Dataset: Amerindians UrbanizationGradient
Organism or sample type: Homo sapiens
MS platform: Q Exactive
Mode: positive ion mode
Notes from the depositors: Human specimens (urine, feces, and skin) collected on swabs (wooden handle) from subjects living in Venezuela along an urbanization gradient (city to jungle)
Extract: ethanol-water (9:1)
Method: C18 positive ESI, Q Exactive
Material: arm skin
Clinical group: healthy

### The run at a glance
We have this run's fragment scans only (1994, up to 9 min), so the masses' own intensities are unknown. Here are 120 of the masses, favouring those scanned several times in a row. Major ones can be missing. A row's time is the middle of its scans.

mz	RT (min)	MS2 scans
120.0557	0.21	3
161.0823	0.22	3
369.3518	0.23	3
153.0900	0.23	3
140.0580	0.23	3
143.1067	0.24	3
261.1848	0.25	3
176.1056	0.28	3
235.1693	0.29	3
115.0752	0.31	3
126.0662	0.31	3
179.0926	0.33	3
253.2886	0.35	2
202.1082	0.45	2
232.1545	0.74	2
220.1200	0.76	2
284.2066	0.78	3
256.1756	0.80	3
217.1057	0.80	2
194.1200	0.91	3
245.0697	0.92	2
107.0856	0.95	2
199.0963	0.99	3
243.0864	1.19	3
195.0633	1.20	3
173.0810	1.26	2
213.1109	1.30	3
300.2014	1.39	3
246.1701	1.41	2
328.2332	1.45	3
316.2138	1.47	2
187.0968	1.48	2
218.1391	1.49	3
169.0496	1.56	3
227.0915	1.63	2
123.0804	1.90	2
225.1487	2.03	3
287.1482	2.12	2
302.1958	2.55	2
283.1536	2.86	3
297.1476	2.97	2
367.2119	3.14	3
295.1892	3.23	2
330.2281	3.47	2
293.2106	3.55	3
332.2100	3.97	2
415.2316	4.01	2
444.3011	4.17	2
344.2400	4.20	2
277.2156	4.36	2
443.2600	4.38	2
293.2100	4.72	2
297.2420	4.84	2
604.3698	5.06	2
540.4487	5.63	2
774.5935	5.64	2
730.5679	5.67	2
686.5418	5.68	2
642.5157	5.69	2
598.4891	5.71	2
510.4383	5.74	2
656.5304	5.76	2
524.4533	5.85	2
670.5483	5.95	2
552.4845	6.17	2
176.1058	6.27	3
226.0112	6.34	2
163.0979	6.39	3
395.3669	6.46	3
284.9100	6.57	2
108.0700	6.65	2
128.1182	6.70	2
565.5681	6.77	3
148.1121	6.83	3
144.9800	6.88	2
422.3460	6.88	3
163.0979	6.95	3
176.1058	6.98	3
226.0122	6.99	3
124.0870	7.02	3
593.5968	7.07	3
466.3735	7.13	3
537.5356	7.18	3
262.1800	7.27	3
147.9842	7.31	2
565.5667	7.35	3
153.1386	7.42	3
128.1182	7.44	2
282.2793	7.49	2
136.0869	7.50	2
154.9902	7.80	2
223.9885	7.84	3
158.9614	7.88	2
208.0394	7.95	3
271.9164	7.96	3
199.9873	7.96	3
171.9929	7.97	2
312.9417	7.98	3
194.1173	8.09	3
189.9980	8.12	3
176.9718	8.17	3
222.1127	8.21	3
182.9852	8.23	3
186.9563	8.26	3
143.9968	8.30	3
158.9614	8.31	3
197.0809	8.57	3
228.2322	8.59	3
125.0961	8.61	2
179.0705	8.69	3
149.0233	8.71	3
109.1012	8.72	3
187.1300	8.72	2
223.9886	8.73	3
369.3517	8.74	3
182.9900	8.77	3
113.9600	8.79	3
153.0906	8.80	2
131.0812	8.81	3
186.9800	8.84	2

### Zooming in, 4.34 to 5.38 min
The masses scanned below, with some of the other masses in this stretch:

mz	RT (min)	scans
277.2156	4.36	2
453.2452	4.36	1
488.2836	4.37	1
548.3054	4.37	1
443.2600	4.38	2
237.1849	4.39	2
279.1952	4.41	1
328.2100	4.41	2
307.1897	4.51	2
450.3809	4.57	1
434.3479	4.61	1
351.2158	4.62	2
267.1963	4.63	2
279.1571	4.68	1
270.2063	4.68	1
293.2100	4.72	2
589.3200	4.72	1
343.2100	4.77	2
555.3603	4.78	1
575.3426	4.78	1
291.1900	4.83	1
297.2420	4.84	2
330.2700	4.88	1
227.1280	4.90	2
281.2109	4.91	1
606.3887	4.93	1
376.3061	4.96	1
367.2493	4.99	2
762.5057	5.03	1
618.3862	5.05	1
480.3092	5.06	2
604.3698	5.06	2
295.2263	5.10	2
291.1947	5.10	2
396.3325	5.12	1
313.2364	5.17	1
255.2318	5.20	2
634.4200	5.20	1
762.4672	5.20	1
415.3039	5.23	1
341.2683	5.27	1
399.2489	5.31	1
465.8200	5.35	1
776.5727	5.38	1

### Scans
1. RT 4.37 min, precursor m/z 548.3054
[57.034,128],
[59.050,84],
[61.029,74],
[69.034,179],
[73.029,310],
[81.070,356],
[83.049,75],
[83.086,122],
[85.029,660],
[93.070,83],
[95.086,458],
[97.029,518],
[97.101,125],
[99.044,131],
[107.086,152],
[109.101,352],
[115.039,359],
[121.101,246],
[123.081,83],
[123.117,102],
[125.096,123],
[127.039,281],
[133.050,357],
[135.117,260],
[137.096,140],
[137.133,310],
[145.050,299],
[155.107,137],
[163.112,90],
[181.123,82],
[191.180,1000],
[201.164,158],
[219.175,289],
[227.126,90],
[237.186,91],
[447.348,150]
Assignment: Likely formula C26H42O11 ([M+NH4]+, ion C26H46NO11+).
Fragment ions:
57.034 C3H5O+
59.050 C3H7O+
61.029 C2H5O2+
69.034 C4H5O+
73.029 C3H5O2+
81.070 C6H9+
83.049 C5H7O+
83.086 C6H11+
85.029 C4H5O2+
93.070 C7H9+
95.086 C7H11+
97.029 C5H5O2+
97.101 C7H13+
99.044 C5H7O2+
107.086 C8H11+
109.101 C8H13+
115.039 C5H7O3+
121.101 C9H13+
123.117 C9H15+
127.039 C6H7O3+
133.050 C5H9O4+
135.117 C10H15+
137.096 C9H13O+
137.133 C10H17+
145.050 C6H9O4+
155.107 C9H15O2+
163.112 C11H15O+
181.123 C11H17O2+
191.180 C14H23+
201.164 C15H21+
219.175 C15H23O+
237.186 C15H25O2+

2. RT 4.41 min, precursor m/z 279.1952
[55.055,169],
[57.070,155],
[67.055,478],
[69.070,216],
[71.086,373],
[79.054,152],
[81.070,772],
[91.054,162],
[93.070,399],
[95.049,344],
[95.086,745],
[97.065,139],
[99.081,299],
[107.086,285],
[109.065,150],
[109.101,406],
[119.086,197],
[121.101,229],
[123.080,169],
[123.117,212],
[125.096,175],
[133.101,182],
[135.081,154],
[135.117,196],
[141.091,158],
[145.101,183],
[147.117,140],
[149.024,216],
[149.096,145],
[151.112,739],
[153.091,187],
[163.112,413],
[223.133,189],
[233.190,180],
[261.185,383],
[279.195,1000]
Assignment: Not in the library, but it fragments like FA 18:3;O offset by -16.0313 = -CH4. Likely C17H26O3, observed as [M+H]+. The scaffold is a hypothesis.
Fragment ions:
55.055 C4H7+
57.070 C4H9+
67.055 C5H7+
69.070 C5H9+
71.086 C5H11+
79.054 C6H7+
81.070 C6H9+ (loss of C11H18O3)
91.054 C7H7+ (loss of C10H20O3)
93.070 C7H9+ (loss of C10H18O3)
95.049 C6H7O+ (loss of C11H20O2)
95.086 C7H11+ (loss of C10H16O3)
97.065 C6H9O+ (loss of C11H18O2)
99.081 C6H11O+ (loss of C11H16O2)
107.086 C8H11+ (loss of C9H16O3)
109.065 C7H9O+ (loss of C10H18O2)
109.101 C8H13+ (loss of C9H14O3)
119.086 C9H11+ (loss of C8H16O3)
121.101 C9H13+ (loss of C8H14O3)
123.117 C9H15+ (loss of C8H12O3)
133.101 C10H13+ (loss of C7H14O3)
135.081 C9H11O+ (loss of C8H16O2)
135.117 C10H15+ (loss of C7H12O3)
145.101 C11H13+ (loss of C6H14O3)
147.117 C11H15+ (loss of C6H12O3)
149.096 C10H13O+ (loss of C7H14O2)
151.112 C10H15O+ (loss of C7H12O2)
163.112 C11H15O+ (loss of C6H12O2)
233.190 C16H25O+ (loss of CH2O2)
261.185 C17H25O2+ (loss of H2O)
279.195 precursor

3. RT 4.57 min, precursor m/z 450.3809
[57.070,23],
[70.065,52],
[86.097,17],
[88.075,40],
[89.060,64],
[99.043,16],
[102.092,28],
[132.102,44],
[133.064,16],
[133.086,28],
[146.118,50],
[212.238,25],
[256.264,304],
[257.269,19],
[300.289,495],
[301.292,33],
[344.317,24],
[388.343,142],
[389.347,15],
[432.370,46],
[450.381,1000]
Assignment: Likely formula C24H51NO6 ([M+H]+, ion C24H52NO6+).
Chance of each structure for C24H51NO6 [M+H]+:
0.16 CCCCCCCCCCCCN(CCOCCOCCO)CCOCCOCCO
0.15 CCCCCCCCCCCCN(CCOCCO)CCOCCOCCOCCO (in silico)
0.69 not listed
Fragment ions:
57.070 C4H9+
70.065 C4H8N+
88.075 C4H10NO+
102.092 C5H12NO+
132.102 C6H14NO2+
146.118 C7H16NO2+
212.238 C14H30N+
256.264 C16H34NO+ (loss of C8H18O5)
300.289 C18H38NO2+ (loss of C6H14O4)
344.317 C20H42NO3+ (loss of C4H10O3)
388.343 C22H46NO4+ (loss of C2H6O2)
432.370 C24H50NO5+ (loss of H2O)
450.381 precursor

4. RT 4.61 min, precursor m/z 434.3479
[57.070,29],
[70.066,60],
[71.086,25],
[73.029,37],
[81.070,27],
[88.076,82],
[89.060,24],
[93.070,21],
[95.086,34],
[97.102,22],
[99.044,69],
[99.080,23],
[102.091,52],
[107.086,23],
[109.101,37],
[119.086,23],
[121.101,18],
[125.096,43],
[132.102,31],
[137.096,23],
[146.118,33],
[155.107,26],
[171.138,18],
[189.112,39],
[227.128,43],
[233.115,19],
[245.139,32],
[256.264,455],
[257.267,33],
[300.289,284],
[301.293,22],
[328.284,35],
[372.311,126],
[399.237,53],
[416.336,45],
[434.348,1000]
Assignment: Level 4: C23H47NO6 | [M+H]+.
Fragment ions:
57.070 C4H9+
70.066 C4H8N+
71.086 C5H11+
73.029 C3H5O2+
81.070 C6H9+
88.076 C4H10NO+
93.070 C7H9+
95.086 C7H11+
97.102 C7H13+
99.044 C5H7O2+
99.080 C6H11O+
102.091 C5H12NO+
107.086 C8H11+
109.101 C8H13+
119.086 C9H11+
132.102 C6H14NO2+
137.096 C9H13O+
146.118 C7H16NO2+
155.107 C9H15O2+
171.138 C10H19O2+
189.112 C9H17O4+
227.128 C12H19O4+
256.264 C16H34NO+ (loss of C7H14O5)
300.289 C18H38NO2+ (loss of C5H10O4)
328.284 C19H38NO3+ (loss of C4H10O3)
372.311 C21H42NO4+ (loss of C2H6O2)
416.336 C23H46NO5+ (loss of H2O)
434.348 precursor

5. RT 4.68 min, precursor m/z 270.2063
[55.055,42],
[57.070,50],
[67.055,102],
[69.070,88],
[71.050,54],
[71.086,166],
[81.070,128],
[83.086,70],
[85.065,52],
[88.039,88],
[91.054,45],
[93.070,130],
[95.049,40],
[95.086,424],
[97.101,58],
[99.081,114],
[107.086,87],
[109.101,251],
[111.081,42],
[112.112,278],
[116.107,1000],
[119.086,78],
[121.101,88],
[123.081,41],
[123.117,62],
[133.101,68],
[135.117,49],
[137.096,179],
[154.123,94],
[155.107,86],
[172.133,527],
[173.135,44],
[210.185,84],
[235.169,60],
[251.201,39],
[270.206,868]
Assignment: Ion formula C15H28NO3+; adduct and structure open.
Fragment ions:
55.055 C4H7+
57.070 C4H9+
67.055 C5H7+
69.070 C5H9+
71.050 C4H7O+ (loss of C11H21NO2)
71.086 C5H11+ (loss of C10H17NO3)
81.070 C6H9+ (loss of C9H19NO3)
83.086 C6H11+ (loss of C9H17NO3)
85.065 C5H9O+ (loss of C10H19NO2)
88.039 C3H6NO2+ (loss of C12H22O)
91.054 C7H7+
93.070 C7H9+ (loss of C8H19NO3)
95.086 C7H11+ (loss of C8H17NO3)
97.101 C7H13+ (loss of C8H15NO3)
99.081 C6H11O+ (loss of C9H17NO2)
107.086 C8H11+ (loss of C7H17NO3)
109.101 C8H13+ (loss of C7H15NO3)
111.081 C7H11O+ (loss of C8H17NO2)
112.112 C7H14N+ (loss of C8H14O3)
116.107 C6H14NO+ (loss of C9H14O2)
119.086 C9H11+
121.101 C9H13+ (loss of C6H15NO3)
123.117 C9H15+ (loss of C6H13NO3)
133.101 C10H13+
135.117 C10H15+ (loss of C5H13NO3)
137.096 C9H13O+ (loss of C6H15NO2)
154.123 C9H16NO+ (loss of C6H12O2)
155.107 C9H15O2+ (loss of C6H13NO)
172.133 C9H18NO2+ (loss of C6H10O)
210.185 C13H24NO+ (loss of C2H4O2)
235.169 C15H23O2+ (loss of H2O + NH3)
270.206 precursor

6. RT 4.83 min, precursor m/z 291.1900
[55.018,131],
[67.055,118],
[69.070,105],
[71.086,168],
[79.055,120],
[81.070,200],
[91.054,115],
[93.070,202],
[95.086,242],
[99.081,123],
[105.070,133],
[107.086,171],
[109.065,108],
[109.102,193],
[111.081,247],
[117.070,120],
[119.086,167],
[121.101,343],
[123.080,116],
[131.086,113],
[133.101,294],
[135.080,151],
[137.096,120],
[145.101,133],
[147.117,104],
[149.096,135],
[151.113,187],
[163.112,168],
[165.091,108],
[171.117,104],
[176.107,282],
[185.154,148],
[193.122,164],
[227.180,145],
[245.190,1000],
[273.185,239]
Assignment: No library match. No confident formula. Small ions: 171.117 C13H15+, 147.117 C11H15+, 145.101 C11H13+, 133.101 C10H13+, 131.086 C10H11+, 121.101 C9H13+, 119.086 C9H11+, 117.070 C9H9+, 109.102 C8H13+, 107.086 C8H11+, 105.070 C8H9+, 95.086 C7H11+, 93.070 C7H9+, 91.054 C7H7+, 81.070 C6H9+, 79.055 C6H7+, 71.086 C5H11+, 69.070 C5H9+, 67.055 C5H7+, 55.018 C3H3O+.

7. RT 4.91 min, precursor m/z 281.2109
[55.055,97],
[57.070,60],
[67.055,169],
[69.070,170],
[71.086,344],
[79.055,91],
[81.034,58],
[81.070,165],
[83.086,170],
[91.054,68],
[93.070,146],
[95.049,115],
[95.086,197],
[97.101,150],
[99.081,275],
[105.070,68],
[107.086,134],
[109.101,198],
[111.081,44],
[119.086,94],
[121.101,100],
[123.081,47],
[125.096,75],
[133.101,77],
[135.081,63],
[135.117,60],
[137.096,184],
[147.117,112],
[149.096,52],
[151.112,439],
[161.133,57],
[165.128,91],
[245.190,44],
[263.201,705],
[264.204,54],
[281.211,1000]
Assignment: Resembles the [M+H-2H2O]+ spectrum of FA 18:2;O3 (m/z 293.2111); the precursor differs by -C. Ion formula C17H29O3+. Treat the relationship as a lead only.
Fragment ions:
55.055 C4H7+
57.070 C4H9+
67.055 C5H7+
69.070 C5H9+
71.086 C5H11+
79.055 C6H7+
81.070 C6H9+
83.086 C6H11+ (loss of C11H18O3)
91.054 C7H7+ (loss of C10H22O3)
93.070 C7H9+ (loss of C10H20O3)
95.049 C6H7O+ (loss of C11H22O2)
95.086 C7H11+ (loss of C10H18O3)
97.101 C7H13+ (loss of C10H16O3)
105.070 C8H9+ (loss of C9H20O3)
107.086 C8H11+ (loss of C9H18O3)
109.101 C8H13+ (loss of C9H16O3)
111.081 C7H11O+ (loss of C10H18O2)
119.086 C9H11+ (loss of C8H18O3)
121.101 C9H13+ (loss of C8H16O3)
133.101 C10H13+ (loss of C7H16O3)
135.081 C9H11O+ (loss of C8H18O2)
135.117 C10H15+ (loss of C7H14O3)
137.096 C9H13O+ (loss of C8H16O2)
147.117 C11H15+ (loss of C6H14O3)
149.096 C10H13O+ (loss of C7H16O2)
151.112 C10H15O+ (loss of C7H14O2)
161.133 C12H17+ (loss of C5H12O3)
245.190 C17H25O+ (loss of 2 H2O)
263.201 C17H27O2+ (loss of H2O)
281.211 precursor

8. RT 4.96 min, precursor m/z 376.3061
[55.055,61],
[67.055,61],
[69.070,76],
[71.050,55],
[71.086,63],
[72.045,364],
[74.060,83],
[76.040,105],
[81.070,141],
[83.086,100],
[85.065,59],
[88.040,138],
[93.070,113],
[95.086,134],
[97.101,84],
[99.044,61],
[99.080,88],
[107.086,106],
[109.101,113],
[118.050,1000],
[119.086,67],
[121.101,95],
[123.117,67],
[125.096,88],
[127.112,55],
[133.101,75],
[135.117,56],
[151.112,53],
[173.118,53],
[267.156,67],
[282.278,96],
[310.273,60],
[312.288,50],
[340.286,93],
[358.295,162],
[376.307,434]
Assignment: Best ion formula, uncertain: C20H42NO5+.
Fragment ions:
55.055 C4H7+
67.055 C5H7+
69.070 C5H9+
71.050 C4H7O+
71.086 C5H11+
72.045 C3H6NO+
74.060 C3H8NO+
76.040 C2H6NO2+
81.070 C6H9+
83.086 C6H11+
85.065 C5H9O+
88.040 C3H6NO2+
93.070 C7H9+
95.086 C7H11+
97.101 C7H13+
99.044 C5H7O2+
99.080 C6H11O+
107.086 C8H11+
109.101 C8H13+
118.050 C4H8NO3+
119.086 C9H11+
121.101 C9H13+
123.117 C9H15+
127.112 C8H15O+
133.101 C10H13+
135.117 C10H15+
151.112 C10H15O+
173.118 C9H17O3+
282.278 C18H36NO+ (loss of C2H6O4)
310.273 C19H36NO2+
340.286 C20H38NO3+ (loss of 2 H2O)
358.295 C20H40NO4+ (loss of H2O)
376.307 precursor

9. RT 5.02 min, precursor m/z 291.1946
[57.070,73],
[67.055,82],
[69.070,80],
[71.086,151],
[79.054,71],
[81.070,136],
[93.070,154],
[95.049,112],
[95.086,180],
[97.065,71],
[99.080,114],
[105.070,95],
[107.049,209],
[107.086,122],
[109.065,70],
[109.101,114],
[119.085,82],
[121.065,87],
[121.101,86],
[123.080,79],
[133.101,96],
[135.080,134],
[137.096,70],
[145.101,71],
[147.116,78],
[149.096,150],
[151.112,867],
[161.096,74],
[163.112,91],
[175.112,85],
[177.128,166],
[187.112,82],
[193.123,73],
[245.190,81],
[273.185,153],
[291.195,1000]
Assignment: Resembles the [M+H]+ spectrum of FA 18:3;O (m/z 295.2268); the precursor differs by -H4. So [M+H]+ of C18H26O3. The scaffold is a hypothesis.
Fragment ions:
57.070 C4H9+
67.055 C5H7+
69.070 C5H9+
71.086 C5H11+
79.054 C6H7+
81.070 C6H9+
93.070 C7H9+ (loss of C11H18O3)
95.049 C6H7O+ (loss of C12H20O2)
95.086 C7H11+ (loss of C11H16O3)
97.065 C6H9O+ (loss of C12H18O2)
99.080 C6H11O+ (loss of C12H16O2)
105.070 C8H9+ (loss of C10H18O3)
107.049 C7H7O+ (loss of C11H20O2)
107.086 C8H11+ (loss of C10H16O3)
109.065 C7H9O+ (loss of C11H18O2)
109.101 C8H13+ (loss of C10H14O3)
119.085 C9H11+ (loss of C9H16O3)
121.065 C8H9O+ (loss of C10H18O2)
121.101 C9H13+ (loss of C9H14O3)
133.101 C10H13+ (loss of C8H14O3)
137.096 C9H13O+ (loss of C9H14O2)
145.101 C11H13+ (loss of C7H14O3)
147.116 C11H15+ (loss of C7H12O3)
149.096 C10H13O+ (loss of C8H14O2)
151.112 C10H15O+ (loss of C8H12O2)
161.096 C11H13O+ (loss of C7H14O2)
163.112 C11H15O+ (loss of C7H12O2)
175.112 C12H15O+ (loss of C6H12O2)
273.185 C18H25O2+ (loss of H2O)
291.195 precursor

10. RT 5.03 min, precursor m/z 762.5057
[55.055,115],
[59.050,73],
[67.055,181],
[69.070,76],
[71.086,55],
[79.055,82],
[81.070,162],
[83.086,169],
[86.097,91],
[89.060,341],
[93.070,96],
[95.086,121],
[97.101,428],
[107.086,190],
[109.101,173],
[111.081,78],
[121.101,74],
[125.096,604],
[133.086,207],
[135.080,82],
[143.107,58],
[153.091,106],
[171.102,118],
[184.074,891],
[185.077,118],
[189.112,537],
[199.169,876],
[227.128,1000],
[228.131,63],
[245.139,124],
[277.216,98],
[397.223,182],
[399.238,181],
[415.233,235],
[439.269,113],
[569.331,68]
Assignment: Formula only (level 4): ion C43H73NO8P+; adduct uncertain.
Fragment ions:
55.055 C4H7+
59.050 C3H7O+
67.055 C5H7+
69.070 C5H9+
71.086 C5H11+
79.055 C6H7+
81.070 C6H9+
83.086 C6H11+
86.097 C5H12N+
93.070 C7H9+
95.086 C7H11+
97.101 C7H13+
107.086 C8H11+
109.101 C8H13+
111.081 C7H11O+
121.101 C9H13+
135.080 C9H11O+
143.107 C8H15O2+
153.091 C9H13O2+
171.102 C9H15O3+
184.074 C5H15NO4P+
189.112 C9H17O4+
199.169 C12H23O2+
227.128 C12H19O4+
245.139 C12H21O5+
277.216 C18H29O2+

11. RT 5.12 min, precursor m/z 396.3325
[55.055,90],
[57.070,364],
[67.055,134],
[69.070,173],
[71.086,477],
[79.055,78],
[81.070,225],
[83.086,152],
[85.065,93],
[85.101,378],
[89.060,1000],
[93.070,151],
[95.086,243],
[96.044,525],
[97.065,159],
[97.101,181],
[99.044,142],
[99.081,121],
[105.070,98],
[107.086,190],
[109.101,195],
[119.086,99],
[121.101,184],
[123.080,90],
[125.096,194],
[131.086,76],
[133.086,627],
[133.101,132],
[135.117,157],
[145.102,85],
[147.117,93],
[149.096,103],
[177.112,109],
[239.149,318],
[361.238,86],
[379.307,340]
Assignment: Ion formula C20H46NO6+; adduct and structure open.
Fragment ions:
55.055 C4H7+
57.070 C4H9+
67.055 C5H7+
69.070 C5H9+
71.086 C5H11+
79.055 C6H7+
81.070 C6H9+
83.086 C6H11+
85.065 C5H9O+
85.101 C6H13+
89.060 C4H9O2+
93.070 C7H9+
95.086 C7H11+
97.065 C6H9O+
97.101 C7H13+
99.044 C5H7O2+
99.081 C6H11O+
105.070 C8H9+
107.086 C8H11+
109.101 C8H13+
119.086 C9H11+
121.101 C9H13+
131.086 C10H11+
133.086 C6H13O3+
133.101 C10H13+
135.117 C10H15+
145.102 C11H13+
147.117 C11H15+
149.096 C10H13O+
177.112 C8H17O4+
239.149 C10H23O6+ (loss of C10H23N)
379.307 C20H43O6+ (loss of NH3)

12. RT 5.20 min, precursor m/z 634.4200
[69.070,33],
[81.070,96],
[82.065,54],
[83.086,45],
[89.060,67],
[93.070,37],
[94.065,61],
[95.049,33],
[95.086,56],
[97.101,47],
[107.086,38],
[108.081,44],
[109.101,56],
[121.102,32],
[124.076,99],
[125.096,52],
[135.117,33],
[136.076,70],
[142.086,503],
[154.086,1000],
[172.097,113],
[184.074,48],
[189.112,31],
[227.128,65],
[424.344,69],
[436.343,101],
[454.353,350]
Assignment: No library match. No confident formula. Small ions: 109.101 C8H13+, 95.086 C7H11+, 94.065 C6H8N+, 89.060 C4H9O2+, 82.065 C5H8N+, 81.070 C6H9+.

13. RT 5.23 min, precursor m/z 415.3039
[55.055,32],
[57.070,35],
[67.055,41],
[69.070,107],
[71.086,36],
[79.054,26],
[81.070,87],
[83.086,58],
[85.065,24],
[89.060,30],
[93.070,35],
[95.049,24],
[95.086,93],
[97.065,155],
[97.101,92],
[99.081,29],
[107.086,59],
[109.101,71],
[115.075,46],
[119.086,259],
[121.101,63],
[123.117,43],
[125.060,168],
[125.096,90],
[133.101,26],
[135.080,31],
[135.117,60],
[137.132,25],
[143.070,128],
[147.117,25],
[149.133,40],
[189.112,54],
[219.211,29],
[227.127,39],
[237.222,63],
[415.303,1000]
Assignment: Likely formula C21H44O6 ([M+Na]+, ion C21H44NaO6+). Another ion of the same compound would help confirm this.
Fragment ions:
55.055 C4H7+
57.070 C4H9+
67.055 C5H7+
69.070 C5H9+
71.086 C5H11+
79.054 C6H7+
81.070 C6H9+
83.086 C6H11+
85.065 C5H9O+
93.070 C7H9+
95.049 C6H7O+
95.086 C7H11+
97.065 C6H9O+
97.101 C7H13+
99.081 C6H11O+
107.086 C8H11+
109.101 C8H13+
115.075 C6H11O2+
119.086 C9H11+
121.101 C9H13+
123.117 C9H15+
125.060 C7H9O2+
133.101 C10H13+
135.080 C9H11O+
135.117 C10H15+
137.132 C10H17+
143.070 C7H11O3+
147.117 C11H15+
149.133 C11H17+
189.112 C9H17O4+
219.211 C16H27+
415.303 precursor

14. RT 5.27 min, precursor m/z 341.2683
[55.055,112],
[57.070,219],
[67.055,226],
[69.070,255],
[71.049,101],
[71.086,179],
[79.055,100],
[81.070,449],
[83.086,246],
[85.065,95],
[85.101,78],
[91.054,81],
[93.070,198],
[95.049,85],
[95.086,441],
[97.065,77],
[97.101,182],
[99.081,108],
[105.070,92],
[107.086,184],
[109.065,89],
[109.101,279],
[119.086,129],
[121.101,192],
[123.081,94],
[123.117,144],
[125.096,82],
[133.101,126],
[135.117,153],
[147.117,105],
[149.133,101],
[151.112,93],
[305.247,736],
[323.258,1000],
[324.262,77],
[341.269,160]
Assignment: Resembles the [M+H-H2O]+ spectrum of 8-hydroxy-8-(3-octyloxiran-2-yl)octanoic acid (CCCCCCCCC1OC1C(O)CCCCCCC(=O)O, m/z 297.2424); the precursor differs by +C2H4O. That gives C20H37O4+. The scaffold is a hypothesis.
Fragment ions:
55.055 C4H7+
57.070 C4H9+
67.055 C5H7+
69.070 C5H9+
71.086 C5H11+
79.055 C6H7+
81.070 C6H9+
83.086 C6H11+
85.065 C5H9O+
85.101 C6H13+
93.070 C7H9+
95.086 C7H11+
97.065 C6H9O+
97.101 C7H13+
99.081 C6H11O+
105.070 C8H9+
107.086 C8H11+
109.065 C7H9O+
109.101 C8H13+
119.086 C9H11+
121.101 C9H13+
123.117 C9H15+
135.117 C10H15+
147.117 C11H15+
149.133 C11H17+ (loss of C9H20O4)
151.112 C10H15O+ (loss of C10H22O3)
305.247 C20H33O2+ (loss of 2 H2O)
323.258 C20H35O3+ (loss of H2O)
341.269 precursor

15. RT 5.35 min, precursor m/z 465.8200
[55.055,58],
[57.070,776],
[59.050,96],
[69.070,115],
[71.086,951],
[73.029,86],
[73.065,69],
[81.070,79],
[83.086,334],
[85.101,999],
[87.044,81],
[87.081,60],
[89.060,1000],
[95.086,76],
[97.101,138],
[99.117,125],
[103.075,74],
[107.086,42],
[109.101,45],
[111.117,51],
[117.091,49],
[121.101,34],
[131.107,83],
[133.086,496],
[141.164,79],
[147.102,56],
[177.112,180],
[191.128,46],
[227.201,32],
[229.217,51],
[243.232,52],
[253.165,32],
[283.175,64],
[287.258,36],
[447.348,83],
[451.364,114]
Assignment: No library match. No confident formula. Small ions: 147.102 C7H15O3+, 141.164 C10H21+, 131.107 C7H15O2+, 111.117 C8H15+, 99.117 C7H15+, 97.101 C7H13+, 95.086 C7H11+, 89.060 C4H9O2+, 87.081 C5H11O+, 87.044 C4H7O2+, 85.101 C6H13+, 83.086 C6H11+, 81.070 C6H9+, 73.065 C4H9O+, 73.029 C3H5O2+, 71.086 C5H11+, 69.070 C5H9+, 59.050 C3H7O+, 57.070 C4H9+, 55.055 C4H7+. Often a marker: 89.060 (polyethylene glycol unit); isomers are possible.

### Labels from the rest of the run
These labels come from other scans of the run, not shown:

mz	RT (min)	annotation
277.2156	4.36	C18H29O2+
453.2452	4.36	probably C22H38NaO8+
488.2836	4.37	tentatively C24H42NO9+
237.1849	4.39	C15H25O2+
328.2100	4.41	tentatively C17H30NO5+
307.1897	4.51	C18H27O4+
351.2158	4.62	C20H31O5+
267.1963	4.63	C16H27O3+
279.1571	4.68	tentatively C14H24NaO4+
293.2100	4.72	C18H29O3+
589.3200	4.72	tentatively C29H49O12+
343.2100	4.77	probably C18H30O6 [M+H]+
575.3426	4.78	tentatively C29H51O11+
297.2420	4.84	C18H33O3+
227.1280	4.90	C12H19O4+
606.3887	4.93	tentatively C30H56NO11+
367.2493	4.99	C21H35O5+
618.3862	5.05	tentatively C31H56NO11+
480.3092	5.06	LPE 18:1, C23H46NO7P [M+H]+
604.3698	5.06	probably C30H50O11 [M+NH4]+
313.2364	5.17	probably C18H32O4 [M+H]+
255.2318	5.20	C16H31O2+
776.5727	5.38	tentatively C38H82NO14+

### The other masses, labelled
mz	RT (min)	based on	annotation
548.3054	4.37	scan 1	probably C26H42O11 [M+NH4]+
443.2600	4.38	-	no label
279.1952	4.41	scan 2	probably C17H26O3 [M+H]+
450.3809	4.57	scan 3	probably C24H51NO6 [M+H]+
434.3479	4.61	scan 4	probably C23H47NO6 [M+H]+
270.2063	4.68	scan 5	C15H28NO3+
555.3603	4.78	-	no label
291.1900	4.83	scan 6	no label
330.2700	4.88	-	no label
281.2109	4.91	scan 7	C17H29O3+
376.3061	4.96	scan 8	tentatively C20H42NO5+
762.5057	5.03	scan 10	C43H73NO8P+
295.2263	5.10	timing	probably [M+H-H2O]+ of the molecule that gives 313.2364 (C18H32O4)
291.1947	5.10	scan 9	probably C18H26O3 [M+H]+
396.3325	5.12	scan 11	C20H46NO6+
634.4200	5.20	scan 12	no label
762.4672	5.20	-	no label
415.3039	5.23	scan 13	probably C21H44O6 [M+Na]+
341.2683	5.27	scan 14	C20H37O4+
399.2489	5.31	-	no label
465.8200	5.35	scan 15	no label

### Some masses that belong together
- At 5.17 min, 2 masses probably come from one molecule, C18H32O4: 313.2364 [M+H]+ and 295.2263 [M+H-H2O]+.